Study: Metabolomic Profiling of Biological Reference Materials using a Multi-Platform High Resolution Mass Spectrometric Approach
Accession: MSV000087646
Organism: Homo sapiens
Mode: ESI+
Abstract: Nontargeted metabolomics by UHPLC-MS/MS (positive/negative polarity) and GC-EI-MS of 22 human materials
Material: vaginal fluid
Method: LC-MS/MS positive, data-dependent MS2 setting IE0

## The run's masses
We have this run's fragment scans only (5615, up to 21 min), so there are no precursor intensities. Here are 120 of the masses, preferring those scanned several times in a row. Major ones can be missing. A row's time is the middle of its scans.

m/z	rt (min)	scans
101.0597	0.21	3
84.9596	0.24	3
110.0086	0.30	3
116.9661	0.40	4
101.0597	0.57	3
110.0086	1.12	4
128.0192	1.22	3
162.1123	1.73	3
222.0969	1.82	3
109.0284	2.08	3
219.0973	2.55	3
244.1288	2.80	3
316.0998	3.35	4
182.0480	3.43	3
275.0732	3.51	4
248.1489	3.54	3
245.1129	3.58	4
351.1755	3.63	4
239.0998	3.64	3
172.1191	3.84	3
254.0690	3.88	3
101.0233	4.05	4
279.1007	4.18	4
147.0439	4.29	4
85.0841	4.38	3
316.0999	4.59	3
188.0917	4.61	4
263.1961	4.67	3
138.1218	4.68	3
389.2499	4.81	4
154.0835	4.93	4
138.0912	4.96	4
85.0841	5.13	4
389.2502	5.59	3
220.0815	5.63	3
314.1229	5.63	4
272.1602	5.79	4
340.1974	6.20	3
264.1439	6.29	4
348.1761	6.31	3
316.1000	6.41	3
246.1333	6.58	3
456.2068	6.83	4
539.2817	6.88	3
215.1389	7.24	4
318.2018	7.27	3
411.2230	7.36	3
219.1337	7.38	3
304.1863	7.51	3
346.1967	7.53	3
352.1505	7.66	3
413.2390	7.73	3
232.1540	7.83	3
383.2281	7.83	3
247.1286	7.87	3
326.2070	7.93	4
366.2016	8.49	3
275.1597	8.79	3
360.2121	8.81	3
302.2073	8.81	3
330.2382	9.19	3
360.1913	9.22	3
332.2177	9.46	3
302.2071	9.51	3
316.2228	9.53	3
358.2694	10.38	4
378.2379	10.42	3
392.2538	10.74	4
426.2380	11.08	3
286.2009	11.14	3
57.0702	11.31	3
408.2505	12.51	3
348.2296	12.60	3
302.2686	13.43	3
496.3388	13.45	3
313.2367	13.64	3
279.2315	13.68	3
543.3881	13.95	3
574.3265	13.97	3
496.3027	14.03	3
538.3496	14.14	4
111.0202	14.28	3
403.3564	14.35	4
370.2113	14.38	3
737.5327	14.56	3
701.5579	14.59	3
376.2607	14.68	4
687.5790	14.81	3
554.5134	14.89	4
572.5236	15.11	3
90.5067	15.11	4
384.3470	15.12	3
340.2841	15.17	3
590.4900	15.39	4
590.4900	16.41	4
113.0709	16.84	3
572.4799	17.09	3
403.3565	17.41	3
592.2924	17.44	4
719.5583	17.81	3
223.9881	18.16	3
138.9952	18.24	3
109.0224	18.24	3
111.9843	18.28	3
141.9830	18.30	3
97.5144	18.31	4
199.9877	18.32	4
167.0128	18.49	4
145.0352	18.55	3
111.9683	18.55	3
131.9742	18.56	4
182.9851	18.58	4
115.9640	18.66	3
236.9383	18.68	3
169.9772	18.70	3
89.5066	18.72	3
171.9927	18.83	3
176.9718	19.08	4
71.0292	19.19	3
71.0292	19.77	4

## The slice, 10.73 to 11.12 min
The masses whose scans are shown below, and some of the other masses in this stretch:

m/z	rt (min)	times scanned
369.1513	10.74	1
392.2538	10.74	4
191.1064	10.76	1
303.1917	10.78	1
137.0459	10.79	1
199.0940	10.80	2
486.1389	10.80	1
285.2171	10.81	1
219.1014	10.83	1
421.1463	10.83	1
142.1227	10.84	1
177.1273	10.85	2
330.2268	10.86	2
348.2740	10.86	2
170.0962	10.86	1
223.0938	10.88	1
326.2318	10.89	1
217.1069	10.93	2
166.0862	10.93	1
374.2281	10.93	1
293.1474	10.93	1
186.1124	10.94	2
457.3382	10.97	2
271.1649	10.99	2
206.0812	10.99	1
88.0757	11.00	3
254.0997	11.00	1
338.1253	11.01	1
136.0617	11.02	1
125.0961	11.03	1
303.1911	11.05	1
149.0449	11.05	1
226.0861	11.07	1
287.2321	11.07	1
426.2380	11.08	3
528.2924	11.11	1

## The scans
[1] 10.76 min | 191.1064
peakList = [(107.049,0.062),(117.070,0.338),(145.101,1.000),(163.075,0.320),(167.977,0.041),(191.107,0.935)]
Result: Ion formula C12H15O2+; adduct and structure open.
Fragment ions: m/z 107.049 C7H7O+ | m/z 117.070 C9H9+ | m/z 145.101 C11H13+ | m/z 163.075 C10H11O2+ | m/z 191.107 C12H15O2+ (precursor)

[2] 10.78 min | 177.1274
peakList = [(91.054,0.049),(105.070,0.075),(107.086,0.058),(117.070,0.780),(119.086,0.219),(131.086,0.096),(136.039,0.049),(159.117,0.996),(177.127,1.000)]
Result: Ion formula C12H17O+; adduct and structure open.
Fragment ions: m/z 91.054 C7H7+ | m/z 105.070 C8H9+ | m/z 107.086 C8H11+ | m/z 117.070 C9H9+ | m/z 119.086 C9H11+ | m/z 131.086 C10H11+ | m/z 159.117 C12H15+ | m/z 177.127 C12H17O+ (precursor)

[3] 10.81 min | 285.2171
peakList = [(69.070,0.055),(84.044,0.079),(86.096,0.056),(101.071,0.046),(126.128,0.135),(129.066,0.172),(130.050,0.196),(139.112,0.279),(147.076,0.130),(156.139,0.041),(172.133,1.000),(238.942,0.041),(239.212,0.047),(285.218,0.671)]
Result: C15H29N2O3+ fits the precursor's mass; [M+H]+ of C15H28N2O3. Structure not assigned.
Fragment ions: m/z 69.070 C5H9+ | m/z 84.044 C4H6NO+ | m/z 86.096 C5H12N+ | m/z 101.071 C4H9N2O+ | m/z 126.128 C8H16N+ | m/z 129.066 C5H9N2O2+ | m/z 130.050 C5H8NO3+ | m/z 139.112 C9H15O+ | m/z 147.076 C5H11N2O3+ | m/z 156.139 C9H18NO+ | m/z 172.133 C9H18NO2+ | m/z 239.212 C14H27N2O+ | m/z 285.218 C15H29N2O3+ (precursor)

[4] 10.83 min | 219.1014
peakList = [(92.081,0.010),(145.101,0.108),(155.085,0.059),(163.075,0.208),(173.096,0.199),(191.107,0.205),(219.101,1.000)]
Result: Ion formula C13H15O3+; adduct and structure open.
Fragment ions: m/z 145.101 C11H13+ | m/z 155.085 C12H11+ | m/z 163.075 C10H11O2+ | m/z 173.096 C12H13O+ | m/z 191.107 C12H15O2+ | m/z 219.101 C13H15O3+ (precursor)

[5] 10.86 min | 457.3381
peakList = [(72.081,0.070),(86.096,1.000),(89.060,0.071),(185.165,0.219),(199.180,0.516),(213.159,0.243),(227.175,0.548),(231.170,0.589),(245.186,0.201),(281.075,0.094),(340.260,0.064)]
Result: C23H45N4O5+; most likely C23H44N4O5 as [M+H]+. No structure assigned.
Fragment ions: m/z 72.081 C4H10N+ | m/z 86.096 C5H12N+ | m/z 185.165 C10H21N2O+ | m/z 199.180 C11H23N2O+ | m/z 213.159 C11H21N2O2+ | m/z 227.175 C12H23N2O2+ | m/z 231.170 C11H23N2O3+ | m/z 245.186 C12H25N2O3+ | m/z 340.260 C18H34N3O3+

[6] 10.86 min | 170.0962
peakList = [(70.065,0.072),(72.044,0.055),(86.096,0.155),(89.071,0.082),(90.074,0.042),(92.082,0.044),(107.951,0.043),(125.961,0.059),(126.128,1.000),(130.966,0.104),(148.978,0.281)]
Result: Best ion formula, uncertain: C12H12N+. This spectrum alone may not be enough to confirm it. Much of the strong signal is not assigned to this ion.

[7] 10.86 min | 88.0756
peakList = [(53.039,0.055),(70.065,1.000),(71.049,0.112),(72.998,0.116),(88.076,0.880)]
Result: C4H10NO+; most likely C4H9NO as [M+H]+. No structure assigned.
Fragment ions: m/z 53.039 C4H5+ | m/z 70.065 C4H8N+ | m/z 71.049 C4H7O+ | m/z 88.076 C4H10NO+ (precursor)
Candidates for C4H9NO [M+H]+, with the chance of each: 3-iminobutan-2-ol, CC(=N)C(C)O, p=0.10 | 4-iminobutan-2-ol, CC(O)CC=N, p=0.08 | 4-iminobutan-1-ol, N=CCCCO, p=0.05 | something else, p=0.77

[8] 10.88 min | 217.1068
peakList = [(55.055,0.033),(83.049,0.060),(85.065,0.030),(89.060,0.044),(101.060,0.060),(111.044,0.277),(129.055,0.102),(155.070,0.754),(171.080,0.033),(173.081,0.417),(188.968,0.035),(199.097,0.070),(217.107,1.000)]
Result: Ion formula C10H17O5+; adduct and structure open.
Fragment ions: m/z 55.055 C4H7+ | m/z 83.049 C5H7O+ | m/z 85.065 C5H9O+ | m/z 89.060 C4H9O2+ | m/z 101.060 C5H9O2+ | m/z 111.044 C6H7O2+ | m/z 129.055 C6H9O3+ | m/z 155.070 C8H11O3+ | m/z 173.081 C8H13O4+ | m/z 199.097 C10H15O4+ | m/z 217.107 C10H17O5+ (precursor)

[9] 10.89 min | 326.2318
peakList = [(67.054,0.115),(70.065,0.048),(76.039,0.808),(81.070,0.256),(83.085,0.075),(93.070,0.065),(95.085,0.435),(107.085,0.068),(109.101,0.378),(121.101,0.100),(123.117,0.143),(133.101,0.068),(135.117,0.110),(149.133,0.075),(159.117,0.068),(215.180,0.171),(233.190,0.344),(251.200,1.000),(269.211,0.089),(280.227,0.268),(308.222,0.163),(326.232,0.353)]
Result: A weak lead: FA 16:2;O amide of glycine, C18H31NO4, [M+H]+.
Fragment ions: m/z 67.054 C5H7+ | m/z 70.065 C4H8N+ | m/z 76.039 C2H6NO2+ | m/z 81.070 C6H9+ | m/z 83.085 C6H11+ | m/z 93.070 C7H9+ | m/z 95.085 C7H11+ | m/z 107.085 C8H11+ | m/z 109.101 C8H13+ | m/z 121.101 C9H13+ | m/z 123.117 C9H15+ | m/z 133.101 C10H13+ | m/z 135.117 C10H15+ | m/z 149.133 C11H17+ | m/z 159.117 C12H15+ | m/z 215.180 C16H23+ | m/z 233.190 C16H25O+ | m/z 251.200 C16H27O2+ | m/z 269.211 C16H29O3+ | m/z 280.227 C17H30NO2+ | m/z 308.222 C18H30NO3+ | m/z 326.232 C18H32NO4+ (precursor)

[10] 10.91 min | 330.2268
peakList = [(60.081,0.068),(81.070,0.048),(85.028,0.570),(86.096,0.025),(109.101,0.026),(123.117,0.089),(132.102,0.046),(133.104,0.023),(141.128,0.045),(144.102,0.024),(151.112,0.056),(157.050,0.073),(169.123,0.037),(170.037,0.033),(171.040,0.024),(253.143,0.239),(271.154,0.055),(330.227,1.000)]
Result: Fragments are those of a acylcarnitine. Mass fits CAR 10:1;O, C17H31NO5, as [M+H]+.
Fragment ions: m/z 60.081 C3H10N+ | m/z 81.070 C6H9+ | m/z 85.028 C4H5O2+ | m/z 86.096 C5H12N+ | m/z 109.101 C8H13+ | m/z 123.117 C9H15+ | m/z 132.102 C6H14NO2+ | m/z 141.128 C9H17O+ | m/z 144.102 C7H14NO2+ | m/z 151.112 C10H15O+ | m/z 157.050 C7H9O4+ | m/z 169.123 C10H17O2+ | m/z 253.143 C14H21O4+ | m/z 271.154 C14H23O5+ | m/z 330.227 C17H32NO5+ (precursor)

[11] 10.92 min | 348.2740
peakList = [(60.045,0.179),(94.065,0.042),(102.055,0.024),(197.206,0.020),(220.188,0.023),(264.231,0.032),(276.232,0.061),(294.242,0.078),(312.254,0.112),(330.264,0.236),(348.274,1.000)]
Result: C18H38NO5+; most likely C18H37NO5 as [M+H]+. No structure assigned.
Fragment ions: m/z 60.045 C2H6NO+ | m/z 94.065 C6H8N+ | m/z 102.055 C4H8NO2+ | m/z 276.232 C18H30NO+ | m/z 294.242 C18H32NO2+ | m/z 312.254 C18H34NO3+ | m/z 330.264 C18H36NO4+ | m/z 348.274 C18H38NO5+ (precursor)

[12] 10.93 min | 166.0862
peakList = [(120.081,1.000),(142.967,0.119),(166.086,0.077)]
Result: Ion formula C9H12NO2+; adduct and structure open. Class: Carboxylic acids and derivatives.
Fragment ions: m/z 120.081 C8H10N+ | m/z 166.086 C9H12NO2+ (precursor)

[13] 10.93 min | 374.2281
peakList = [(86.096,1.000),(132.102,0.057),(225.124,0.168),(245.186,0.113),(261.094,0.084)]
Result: Tentatively CC(C)CC(NC(=O)C(CC(C)C)NC(=O)CCC(N)C(=O)O)C(=O)O or a related isomer (C17H31N3O6, [M+H]+).
Fragment ions: m/z 86.096 C5H12N+ | m/z 132.102 C6H14NO2+ | m/z 225.124 C11H17N2O3+ | m/z 245.186 C12H25N2O3+
Candidates for C17H31N3O6 [M+H]+, with the chance of each: CC(C)CC(NC(=O)C(CC(C)C)NC(=O)CCC(N)C(=O)O)C(=O)O, p=0.41 | CCCCC(NC(=O)C(CC(C)C)NC(=O)CCC(N)C(=O)O)C(=O)O, p=0.04 | something else, p=0.55

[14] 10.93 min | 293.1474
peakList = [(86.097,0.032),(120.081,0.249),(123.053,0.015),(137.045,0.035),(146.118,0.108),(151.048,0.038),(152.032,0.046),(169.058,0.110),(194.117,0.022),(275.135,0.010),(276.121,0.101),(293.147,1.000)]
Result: C13H22N2NaO4+; most likely C13H22N2O4 as [M+Na]+. No structure assigned. Class: Carboxylic acids and derivatives.
Fragment ions: m/z 86.097 C5H12N+ | m/z 120.081 C8H10N+ | m/z 123.053 C4H8N2NaO+ | m/z 146.118 C7H16NO2+ | m/z 151.048 C5H8N2NaO2+ | m/z 152.032 C5H7NNaO3+ | m/z 169.058 C5H10N2NaO3+ | m/z 194.117 C11H16NO2+ | m/z 276.121 C13H19NNaO4+ | m/z 293.147 C13H22N2NaO4+ (precursor)

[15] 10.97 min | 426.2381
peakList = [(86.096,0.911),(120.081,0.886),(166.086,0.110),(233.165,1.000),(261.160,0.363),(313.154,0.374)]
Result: C24H32N3O4+; most likely C24H31N3O4 as [M+H]+. No structure assigned.
Fragment ions: m/z 86.096 C5H12N+ | m/z 120.081 C8H10N+ | m/z 166.086 C9H12NO2+ | m/z 233.165 C14H21N2O+ | m/z 261.160 C15H21N2O2+ | m/z 313.154 C18H21N2O3+
Candidates for C24H31N3O4 [M+H]+, with the chance of each: Phe-Leu-Phe, CC(C)CC(NC(=O)C(N)Cc1ccccc1)C(=O)NC(Cc1ccccc1)C(=O)O, p=0.25 | Leu-Phe-Phe, CC(C)CC(N)C(=O)NC(Cc1ccccc1)C(=O)NC(Cc1ccccc1)C(=O)O, p=0.14 | Phe-Phe-Leu, CC(C)CC(NC(=O)C(Cc1ccccc1)NC(=O)C(N)Cc1ccccc1)C(=O)O, p=0.04 | Phe-Ile-Phe, CCC(C)C(NC(=O)C(N)Cc1ccccc1)C(=O)NC(Cc1ccccc1)C(=O)O, p=0.03 | something else, p=0.54

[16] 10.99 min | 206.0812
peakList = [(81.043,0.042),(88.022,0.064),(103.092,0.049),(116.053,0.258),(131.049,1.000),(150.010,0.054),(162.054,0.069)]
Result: Best ion formula, uncertain: C11H12NO3+.
Fragment ions: m/z 131.049 C9H7O+ | m/z 162.054 C9H8NO2+

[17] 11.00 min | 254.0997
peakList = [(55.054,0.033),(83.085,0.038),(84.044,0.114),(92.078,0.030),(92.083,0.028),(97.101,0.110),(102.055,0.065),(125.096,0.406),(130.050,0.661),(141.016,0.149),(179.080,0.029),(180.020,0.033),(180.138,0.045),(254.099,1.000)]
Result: Best ion formula, uncertain: C10H17NNaO5+.
Fragment ions: m/z 55.054 C4H7+ | m/z 83.085 C6H11+ | m/z 84.044 C4H6NO+ | m/z 97.101 C7H13+ | m/z 102.055 C4H8NO2+ | m/z 125.096 C8H13O+ | m/z 130.050 C5H8NO3+ | m/z 141.016 C4H6NaO4+ | m/z 254.099 C10H17NNaO5+ (precursor)
Candidates for C10H17NO5 [M+Na]+, with the chance of each: Glu-C5:0, CCCCC(=O)NC(CCC(=O)O)C(=O)O (in silico), p=0.15 | something else, p=0.85

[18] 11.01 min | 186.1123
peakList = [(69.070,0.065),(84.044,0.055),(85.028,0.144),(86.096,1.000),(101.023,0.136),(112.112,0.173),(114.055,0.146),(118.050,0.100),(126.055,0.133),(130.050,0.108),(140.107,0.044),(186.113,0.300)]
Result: Ion formula C9H16NO3+; adduct and structure open.
Fragment ions: m/z 69.070 C5H9+ | m/z 84.044 C4H6NO+ | m/z 85.028 C4H5O2+ | m/z 86.096 C5H12N+ | m/z 101.023 C4H5O3+ | m/z 112.112 C7H14N+ | m/z 114.055 C5H8NO2+ | m/z 118.050 C4H8NO3+ | m/z 126.055 C6H8NO2+ | m/z 130.050 C5H8NO3+ | m/z 140.107 C8H14NO+ | m/z 186.113 C9H16NO3+ (precursor)

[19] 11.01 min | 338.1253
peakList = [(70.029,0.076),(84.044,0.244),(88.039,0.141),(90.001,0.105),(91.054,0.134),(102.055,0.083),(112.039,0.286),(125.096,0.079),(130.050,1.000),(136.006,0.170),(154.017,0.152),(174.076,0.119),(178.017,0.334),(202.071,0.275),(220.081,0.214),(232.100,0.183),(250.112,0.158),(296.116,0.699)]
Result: Fragments with one fitting formula: 174.076 C7H12NO4+, 130.050 C5H8NO3+, 125.096 C8H13O+, 112.039 C5H6NO2+, 102.055 C4H8NO2+, 91.054 C7H7+, 88.039 C3H6NO2+, 84.044 C4H6NO+, 70.029 C3H4NO+. Often a marker: 84.044 (glutamate or glutamine fragment); isomers are possible. Tentative formulas, best first: C13H24NO7S+ 0.36.

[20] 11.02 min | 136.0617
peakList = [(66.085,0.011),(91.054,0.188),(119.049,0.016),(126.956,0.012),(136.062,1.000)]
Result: Best ion formula, uncertain: C5H6N5+.

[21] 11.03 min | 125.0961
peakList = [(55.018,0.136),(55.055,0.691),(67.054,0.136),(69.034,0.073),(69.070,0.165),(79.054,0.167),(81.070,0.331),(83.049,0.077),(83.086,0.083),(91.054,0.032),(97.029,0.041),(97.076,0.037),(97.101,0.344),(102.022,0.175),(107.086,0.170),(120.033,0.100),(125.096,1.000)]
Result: Ion formula C8H13O+; adduct and structure open. Possibly formed in the source.
Fragment ions: m/z 55.018 C3H3O+ | m/z 55.055 C4H7+ | m/z 67.054 C5H7+ | m/z 69.034 C4H5O+ | m/z 69.070 C5H9+ | m/z 79.054 C6H7+ | m/z 81.070 C6H9+ | m/z 83.049 C5H7O+ | m/z 83.086 C6H11+ | m/z 91.054 C7H7+ | m/z 97.101 C7H13+ | m/z 107.086 C8H11+ | m/z 125.096 C8H13O+ (precursor)

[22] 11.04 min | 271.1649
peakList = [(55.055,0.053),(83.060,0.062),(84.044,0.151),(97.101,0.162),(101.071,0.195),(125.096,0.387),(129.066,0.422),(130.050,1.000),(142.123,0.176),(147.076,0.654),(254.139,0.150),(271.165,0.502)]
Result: Comes out with scan 14, and together they fit one molecule, C13H22N2O4, as [M+Na]+ there and [M+H]+ here. Lipid FA 8:1 amide of glutamine (C13H22N2O4, [M+H]+), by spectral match.
Fragment ions: m/z 55.055 C4H7+ | m/z 83.060 C4H7N2+ | m/z 84.044 C4H6NO+ | m/z 97.101 C7H13+ | m/z 101.071 C4H9N2O+ | m/z 125.096 C8H13O+ | m/z 129.066 C5H9N2O2+ | m/z 130.050 C5H8NO3+ | m/z 142.123 C8H16NO+ | m/z 147.076 C5H11N2O3+ | m/z 254.139 C13H20NO4+ | m/z 271.165 C13H23N2O4+ (precursor)

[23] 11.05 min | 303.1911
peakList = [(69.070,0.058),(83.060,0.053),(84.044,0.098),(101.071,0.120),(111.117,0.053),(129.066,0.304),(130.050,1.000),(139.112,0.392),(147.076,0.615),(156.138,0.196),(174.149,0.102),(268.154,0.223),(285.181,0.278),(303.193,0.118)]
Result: C14H27N2O5+; most likely C14H26N2O5 as [M+H]+. No structure assigned.
Fragment ions: m/z 69.070 C5H9+ | m/z 83.060 C4H7N2+ | m/z 84.044 C4H6NO+ | m/z 101.071 C4H9N2O+ | m/z 111.117 C8H15+ | m/z 129.066 C5H9N2O2+ | m/z 130.050 C5H8NO3+ | m/z 139.112 C9H15O+ | m/z 147.076 C5H11N2O3+ | m/z 156.138 C9H18NO+ | m/z 174.149 C9H20NO2+ | m/z 268.154 C14H22NO4+ | m/z 285.181 C14H25N2O4+ | m/z 303.193 C14H27N2O5+ (precursor)

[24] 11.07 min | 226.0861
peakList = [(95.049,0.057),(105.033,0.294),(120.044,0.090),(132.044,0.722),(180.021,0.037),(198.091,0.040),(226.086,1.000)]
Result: C14H12NO2+; most likely C14H11NO2 as [M+H]+. No structure assigned.
Fragment ions: m/z 95.049 C6H7O+ | m/z 105.033 C7H5O+ | m/z 120.044 C7H6NO+ | m/z 132.044 C8H6NO+ | m/z 198.091 C13H12NO+ | m/z 226.086 C14H12NO2+ (precursor)

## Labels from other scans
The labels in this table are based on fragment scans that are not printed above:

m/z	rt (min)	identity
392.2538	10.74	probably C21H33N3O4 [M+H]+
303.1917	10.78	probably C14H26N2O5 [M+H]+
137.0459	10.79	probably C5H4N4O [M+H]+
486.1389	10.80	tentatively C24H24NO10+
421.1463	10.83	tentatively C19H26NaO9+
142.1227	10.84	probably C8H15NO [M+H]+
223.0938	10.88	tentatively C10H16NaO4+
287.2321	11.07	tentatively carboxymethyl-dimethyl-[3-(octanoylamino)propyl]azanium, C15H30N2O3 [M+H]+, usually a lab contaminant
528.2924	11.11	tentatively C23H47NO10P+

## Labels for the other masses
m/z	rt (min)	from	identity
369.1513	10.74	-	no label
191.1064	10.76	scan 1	C12H15O2+
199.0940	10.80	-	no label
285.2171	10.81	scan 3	probably C15H28N2O3 [M+H]+
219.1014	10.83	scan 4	C13H15O3+
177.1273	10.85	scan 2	C12H17O+
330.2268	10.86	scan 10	CAR 10:1;O, C17H31NO5 [M+H]+
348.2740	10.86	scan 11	probably C18H37NO5 [M+H]+
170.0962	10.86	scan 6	tentatively C12H12N+ (the spectrum may be mixed)
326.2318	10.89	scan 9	tentatively FA 16:2;O amide of glycine, C18H31NO4 [M+H]+
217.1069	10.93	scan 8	C10H17O5+
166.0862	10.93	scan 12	C9H12NO2+
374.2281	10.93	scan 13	tentatively CC(C)CC(NC(=O)C(CC(C)C)NC(=O)CCC(N)C(=O)O)C(=O)O or an isomer, C17H31N3O6 [M+H]+
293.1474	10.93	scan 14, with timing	probably [M+Na]+ of the molecule that gives 271.1649 (putatively FA 8:1 amide of glutamine)
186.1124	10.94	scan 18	C9H16NO3+
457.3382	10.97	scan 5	probably C23H44N4O5 [M+H]+
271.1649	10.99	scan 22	putatively FA 8:1 amide of glutamine, C13H22N2O4 [M+H]+
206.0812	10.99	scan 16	tentatively C11H12NO3+
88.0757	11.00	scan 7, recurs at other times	probably C4H9NO [M+H]+ (perhaps background, or a peak's tail)
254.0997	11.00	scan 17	tentatively C10H17NNaO5+
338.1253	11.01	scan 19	no label
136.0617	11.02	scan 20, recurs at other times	tentatively C5H6N5+ (perhaps background, or a peak's tail)
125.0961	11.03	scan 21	C8H13O+
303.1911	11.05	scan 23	probably C14H26N2O5 [M+H]+
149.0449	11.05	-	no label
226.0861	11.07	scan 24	probably C14H11NO2 [M+H]+
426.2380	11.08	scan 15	probably C24H31N3O4 [M+H]+

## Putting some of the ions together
- At 10.99 min, 2 masses probably come from one molecule, putatively FA 8:1 amide of glutamine (C13H22N2O4): 271.1649 [M+H]+ and 293.1474 [M+Na]+.